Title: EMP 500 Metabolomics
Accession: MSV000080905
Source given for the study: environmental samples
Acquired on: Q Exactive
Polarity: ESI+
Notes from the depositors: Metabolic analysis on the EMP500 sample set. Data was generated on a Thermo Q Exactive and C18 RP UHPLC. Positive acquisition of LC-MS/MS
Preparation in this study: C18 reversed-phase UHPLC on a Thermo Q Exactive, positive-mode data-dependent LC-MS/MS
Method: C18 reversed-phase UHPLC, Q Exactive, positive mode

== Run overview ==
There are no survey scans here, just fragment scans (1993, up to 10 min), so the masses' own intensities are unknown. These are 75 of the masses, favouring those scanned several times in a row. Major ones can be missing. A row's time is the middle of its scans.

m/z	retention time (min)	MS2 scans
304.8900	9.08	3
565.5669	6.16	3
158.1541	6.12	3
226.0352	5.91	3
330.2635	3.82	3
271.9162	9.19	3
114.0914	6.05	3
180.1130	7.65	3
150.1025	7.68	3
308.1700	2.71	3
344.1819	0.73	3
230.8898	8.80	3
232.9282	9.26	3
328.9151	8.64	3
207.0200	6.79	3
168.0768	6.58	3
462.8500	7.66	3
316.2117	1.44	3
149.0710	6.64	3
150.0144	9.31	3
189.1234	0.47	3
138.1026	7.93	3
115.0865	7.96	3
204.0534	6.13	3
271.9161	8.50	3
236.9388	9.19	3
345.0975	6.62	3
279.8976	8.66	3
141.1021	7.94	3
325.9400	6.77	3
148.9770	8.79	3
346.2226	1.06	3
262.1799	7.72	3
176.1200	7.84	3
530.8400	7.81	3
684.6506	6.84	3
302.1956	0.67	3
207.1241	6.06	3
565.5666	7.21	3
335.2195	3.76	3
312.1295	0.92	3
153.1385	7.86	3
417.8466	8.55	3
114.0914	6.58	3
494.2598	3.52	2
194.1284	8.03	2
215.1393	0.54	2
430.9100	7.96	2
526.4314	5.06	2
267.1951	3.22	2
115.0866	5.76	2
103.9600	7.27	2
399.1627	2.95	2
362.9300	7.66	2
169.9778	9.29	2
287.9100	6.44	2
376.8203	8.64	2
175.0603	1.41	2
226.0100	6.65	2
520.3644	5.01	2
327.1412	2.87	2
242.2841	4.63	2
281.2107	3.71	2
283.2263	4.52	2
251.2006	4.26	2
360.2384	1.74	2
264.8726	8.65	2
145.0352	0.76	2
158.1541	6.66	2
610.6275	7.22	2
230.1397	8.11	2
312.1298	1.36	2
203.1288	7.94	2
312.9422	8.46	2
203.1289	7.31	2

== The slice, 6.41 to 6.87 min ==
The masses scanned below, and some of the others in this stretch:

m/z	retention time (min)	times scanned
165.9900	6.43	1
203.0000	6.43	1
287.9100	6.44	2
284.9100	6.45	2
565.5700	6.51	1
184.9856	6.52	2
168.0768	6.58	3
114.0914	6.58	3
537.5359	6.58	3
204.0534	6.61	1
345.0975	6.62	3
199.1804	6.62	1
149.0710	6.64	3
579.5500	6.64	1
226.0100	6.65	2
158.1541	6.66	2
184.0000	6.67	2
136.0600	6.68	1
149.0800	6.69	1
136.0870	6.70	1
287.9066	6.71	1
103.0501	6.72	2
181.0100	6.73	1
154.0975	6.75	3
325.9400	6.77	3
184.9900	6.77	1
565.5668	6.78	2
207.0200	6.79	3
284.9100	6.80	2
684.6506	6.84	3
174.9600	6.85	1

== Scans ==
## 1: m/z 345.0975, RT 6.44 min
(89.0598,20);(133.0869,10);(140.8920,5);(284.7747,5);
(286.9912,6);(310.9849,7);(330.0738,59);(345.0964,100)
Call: Likely formula C18H16O7 ([M+H]+, ion C18H17O7+). Estimated probability 0.74.
Ranked candidates for C18H16O7 [M+H]+:
- 11% Eupatilin, COc1ccc(-c2cc(=O)c3c(O)c(OC)c(O)cc3o2)cc1OC
- 7% Eupatorin, COc1ccc(-c2cc(=O)c3c(O)c(OC)c(OC)cc3o2)cc1O
- 6% Cirsilineol, COc1cc(-c2cc(=O)c3c(O)c(OC)c(OC)cc3o2)ccc1O
- 3% Pachypodol, COc1cc(O)c2c(=O)c(OC)c(-c3ccc(O)c(OC)c3)oc2c1
- 73% something else
Fragment ions:
- 89.0598: C4H9O2+
- 330.0738: C17H14O7+•
- 345.0964: C18H17O7+ precursor

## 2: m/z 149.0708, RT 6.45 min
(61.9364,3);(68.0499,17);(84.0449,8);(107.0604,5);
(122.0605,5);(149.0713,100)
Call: Likely formula C8H8N2O ([M+H]+, ion C8H9N2O+). Estimated probability 0.89.
Ranked candidates for C8H8N2O [M+H]+:
- 20% 7,8-dihydro-2,6-naphthyridin-4-ol, Oc1cncc2c1C=NCC2
- 9% 1-pyrrol-1-yl-3H-pyrrol-2-one, O=C1CC=CN1n1cccc1
- 9% 3-(4-methyl-1,2-oxazol-3-yl)but-2-enenitrile, CC(=CC#N)c1nocc1C
- 62% something else
Fragment ions:
- 68.0499: C4H6N+ loss of C4H3NO
- 84.0449: C4H6NO+ loss of C4H3N
- 107.0604: C6H7N2+ loss of C2H2O
- 122.0605: C7H8NO+ loss of HCN
- 149.0713: C8H9N2O+ precursor

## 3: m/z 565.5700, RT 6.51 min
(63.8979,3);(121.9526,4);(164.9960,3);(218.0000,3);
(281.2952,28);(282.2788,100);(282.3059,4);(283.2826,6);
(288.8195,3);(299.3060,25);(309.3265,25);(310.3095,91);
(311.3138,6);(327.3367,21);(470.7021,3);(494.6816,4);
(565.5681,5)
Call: [M+H]+ of C36H72N2O2; probably N-[2-(hexadecanoylamino)ethyl]octadecanamide, CCCCCCCCCCCCCCCCCC(=O)NCCNC(=O)CCCCCCCCCCCCCCC or a near isomer. Estimated probability 0.73. Likely class: Fatty Acyls.
Fragment ions:
- 281.2952: C18H37N2+
- 282.2788: C18H36NO+
- 299.3060: C18H39N2O+
- 309.3265: C20H41N2+
- 310.3095: C20H40NO+
- 327.3367: C20H43N2O+
- 565.5681: C36H73N2O2+ precursor

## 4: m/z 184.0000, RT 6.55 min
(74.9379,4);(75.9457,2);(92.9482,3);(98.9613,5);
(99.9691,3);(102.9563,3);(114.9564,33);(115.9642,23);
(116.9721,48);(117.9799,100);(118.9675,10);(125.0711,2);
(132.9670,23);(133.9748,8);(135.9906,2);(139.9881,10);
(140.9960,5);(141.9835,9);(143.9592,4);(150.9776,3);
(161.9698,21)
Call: Reads as inorganic or metal-containing ion. Estimated probability 0.80.

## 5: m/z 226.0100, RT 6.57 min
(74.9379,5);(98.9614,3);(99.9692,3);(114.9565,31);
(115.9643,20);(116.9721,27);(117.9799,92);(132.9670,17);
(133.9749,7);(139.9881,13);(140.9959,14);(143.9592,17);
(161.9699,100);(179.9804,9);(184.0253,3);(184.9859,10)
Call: Reads as inorganic or metal-containing ion. Estimated probability 0.80.

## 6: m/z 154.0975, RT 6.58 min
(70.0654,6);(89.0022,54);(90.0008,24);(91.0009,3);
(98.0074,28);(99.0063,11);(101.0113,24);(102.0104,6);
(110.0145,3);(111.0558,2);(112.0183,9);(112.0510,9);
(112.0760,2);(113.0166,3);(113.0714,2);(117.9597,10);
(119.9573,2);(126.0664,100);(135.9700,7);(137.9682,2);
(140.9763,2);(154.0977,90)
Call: Likely formula C7H11N3O ([M+H]+, ion C7H12N3O+).

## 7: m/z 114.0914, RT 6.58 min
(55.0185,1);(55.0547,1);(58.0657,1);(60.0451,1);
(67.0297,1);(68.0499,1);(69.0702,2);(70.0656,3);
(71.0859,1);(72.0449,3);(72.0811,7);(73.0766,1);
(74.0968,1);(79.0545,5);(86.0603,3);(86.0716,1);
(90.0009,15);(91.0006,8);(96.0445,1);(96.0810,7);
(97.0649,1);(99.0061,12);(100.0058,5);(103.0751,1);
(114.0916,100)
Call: Likely formula C6H11NO ([M+H]+, ion C6H12NO+).

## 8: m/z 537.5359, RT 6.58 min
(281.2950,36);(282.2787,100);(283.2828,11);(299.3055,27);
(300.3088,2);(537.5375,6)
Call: [M+H]+ of C34H68N2O2; a weak lead is N-[2-(hexadecanoylamino)ethyl]hexadecanamide, CCCCCCCCCCCCCCCC(=O)NCCNC(=O)CCCCCCCCCCCCCCC or something close to it. Estimated probability 0.68.
Fragment ions:
- 281.2950: C18H37N2+
- 282.2787: C18H36NO+
- 299.3055: C18H39N2O+
- 537.5375: C34H69N2O2+ precursor

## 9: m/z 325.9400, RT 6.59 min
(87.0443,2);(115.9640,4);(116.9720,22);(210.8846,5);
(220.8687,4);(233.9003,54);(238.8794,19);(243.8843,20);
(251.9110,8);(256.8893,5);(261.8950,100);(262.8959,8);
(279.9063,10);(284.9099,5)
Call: Reads as inorganic or metal-containing ion. Estimated probability 0.80.

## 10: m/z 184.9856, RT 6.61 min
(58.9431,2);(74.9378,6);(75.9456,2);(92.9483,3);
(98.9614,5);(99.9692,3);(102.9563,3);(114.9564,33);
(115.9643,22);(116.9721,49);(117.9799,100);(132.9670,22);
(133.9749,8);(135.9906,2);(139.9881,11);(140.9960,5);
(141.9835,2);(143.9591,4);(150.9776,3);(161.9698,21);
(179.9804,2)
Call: Reads as inorganic or metal-containing ion. Estimated probability 0.80.

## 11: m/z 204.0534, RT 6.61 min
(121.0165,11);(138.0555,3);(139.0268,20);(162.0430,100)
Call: Likely formula C8H11N3O ([M+K]+, ion C8H11KN3O+). Estimated probability 0.88. Likely class: Organonitrogen compounds. This ion alone may not settle the call.
Fragment ions:
- 121.0165: C4H6KN2+ loss of C4H5NO
- 139.0268: C4H8KN2O+ loss of C4H3N
- 162.0430: C6H9KN3+ loss of C2H2O

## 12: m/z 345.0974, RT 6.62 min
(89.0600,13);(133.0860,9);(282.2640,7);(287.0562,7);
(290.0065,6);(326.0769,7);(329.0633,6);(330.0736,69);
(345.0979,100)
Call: Likely formula C18H16O7 ([M+H]+, ion C18H17O7+). Estimated probability 0.73.
Ranked candidates for C18H16O7 [M+H]+:
- 11% Eupatilin, COc1ccc(-c2cc(=O)c3c(O)c(OC)c(O)cc3o2)cc1OC
- 7% Eupatorin, COc1ccc(-c2cc(=O)c3c(O)c(OC)c(OC)cc3o2)cc1O
- 6% Cirsilineol, COc1cc(-c2cc(=O)c3c(O)c(OC)c(OC)cc3o2)ccc1O
- 3% Pachypodol, COc1cc(O)c2c(=O)c(OC)c(-c3ccc(O)c(OC)c3)oc2c1
- 73% something else
Fragment ions:
- 89.0600: C4H9O2+
- 287.0562: C15H11O6+ loss of C3H6O
- 326.0769: C18H14O6+•
- 330.0736: C17H14O7+•
- 345.0979: C18H17O7+ precursor

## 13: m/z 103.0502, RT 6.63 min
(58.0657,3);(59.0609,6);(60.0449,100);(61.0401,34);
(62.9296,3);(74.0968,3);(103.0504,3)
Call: [M+H]+ of C3H6N2O2, probably Acetylurea, CC(=O)NC(N)=O. Estimated probability 0.80.
Ranked candidates for C3H6N2O2 [M+H]+:
- 80% Acetylurea, CC(=O)NC(N)=O
- 20% something else
Fragment ions:
- 59.0609: C2H7N2+ loss of CO2
- 60.0449: C2H6NO+ loss of HNCO
- 103.0504: C3H7N2O2+ precursor

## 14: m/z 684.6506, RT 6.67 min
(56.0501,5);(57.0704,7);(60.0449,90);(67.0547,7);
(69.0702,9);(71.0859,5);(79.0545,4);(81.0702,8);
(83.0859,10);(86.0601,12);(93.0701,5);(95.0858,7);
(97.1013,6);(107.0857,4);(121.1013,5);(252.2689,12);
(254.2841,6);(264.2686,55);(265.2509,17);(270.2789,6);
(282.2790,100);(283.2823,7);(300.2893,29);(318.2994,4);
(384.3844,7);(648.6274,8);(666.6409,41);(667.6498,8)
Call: The ion is C42H86NO5+. Estimated probability 1.00.
Fragment ions:
- 56.0501: C3H6N+
- 57.0704: C4H9+
- 60.0449: C2H6NO+
- 67.0547: C5H7+
- 69.0702: C5H9+
- 71.0859: C5H11+
- 81.0702: C6H9+
- 83.0859: C6H11+
- 86.0601: C4H8NO+
- 93.0701: C7H9+
- 95.0858: C7H11+
- 97.1013: C7H13+
- 107.0857: C8H11+
- 121.1013: C9H13+
- 252.2689: C17H34N+
- 254.2841: C17H36N+
- 264.2686: C18H34N+
- 270.2789: C17H36NO+
- 282.2790: C18H36NO+
- 300.2893: C18H38NO2+
- 318.2994: C18H40NO3+
- 384.3844: C24H50NO2+
- 648.6274: C42H82NO3+ loss of 2 H2O
- 666.6409: C42H84NO4+ loss of H2O

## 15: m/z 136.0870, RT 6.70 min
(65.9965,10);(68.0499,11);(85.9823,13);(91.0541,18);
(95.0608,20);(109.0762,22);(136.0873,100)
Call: The ion is C7H10N3+. Estimated probability 0.99.
Fragment ions:
- 68.0499: C4H6N+ loss of C3H4N2
- 95.0608: C5H7N2+ loss of C2H3N
- 109.0762: C6H9N2+ loss of HCN
- 136.0873: C7H10N3+ precursor

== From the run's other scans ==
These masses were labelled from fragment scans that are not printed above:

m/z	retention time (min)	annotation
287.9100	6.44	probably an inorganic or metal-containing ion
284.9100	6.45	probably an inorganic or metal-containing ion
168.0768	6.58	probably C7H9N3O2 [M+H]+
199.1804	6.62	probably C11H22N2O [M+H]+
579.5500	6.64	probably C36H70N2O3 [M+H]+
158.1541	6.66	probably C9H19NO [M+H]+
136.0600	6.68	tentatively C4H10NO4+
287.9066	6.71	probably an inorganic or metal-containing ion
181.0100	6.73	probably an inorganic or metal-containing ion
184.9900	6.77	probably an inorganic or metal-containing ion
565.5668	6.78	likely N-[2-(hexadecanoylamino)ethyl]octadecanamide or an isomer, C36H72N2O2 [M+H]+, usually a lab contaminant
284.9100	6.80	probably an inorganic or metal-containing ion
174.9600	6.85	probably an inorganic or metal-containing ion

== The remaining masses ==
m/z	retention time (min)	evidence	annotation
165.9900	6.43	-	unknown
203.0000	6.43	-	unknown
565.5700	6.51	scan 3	likely N-[2-(hexadecanoylamino)ethyl]octadecanamide or an isomer, C36H72N2O2 [M+H]+, usually a lab contaminant
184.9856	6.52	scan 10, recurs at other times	probably an inorganic or metal-containing ion (perhaps background, or a peak's tail)
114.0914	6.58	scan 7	probably C6H11NO [M+H]+
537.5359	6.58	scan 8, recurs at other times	tentatively N-[2-(hexadecanoylamino)ethyl]hexadecanamide or an isomer, C34H68N2O2 [M+H]+, usually a lab contaminant (perhaps background, or a peak's tail)
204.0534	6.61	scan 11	probably C8H11N3O [M+K]+
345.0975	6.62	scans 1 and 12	probably C18H16O7 [M+H]+
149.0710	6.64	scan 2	probably C8H8N2O [M+H]+
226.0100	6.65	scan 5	probably an inorganic or metal-containing ion
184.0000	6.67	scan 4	probably an inorganic or metal-containing ion
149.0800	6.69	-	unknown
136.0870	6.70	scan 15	C7H10N3+
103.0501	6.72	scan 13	likely Acetylurea, C3H6N2O2 [M+H]+
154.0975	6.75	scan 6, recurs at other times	probably C7H11N3O [M+H]+ (perhaps background, or a peak's tail)
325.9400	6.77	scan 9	probably an inorganic or metal-containing ion
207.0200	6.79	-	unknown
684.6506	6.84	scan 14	C42H86NO5+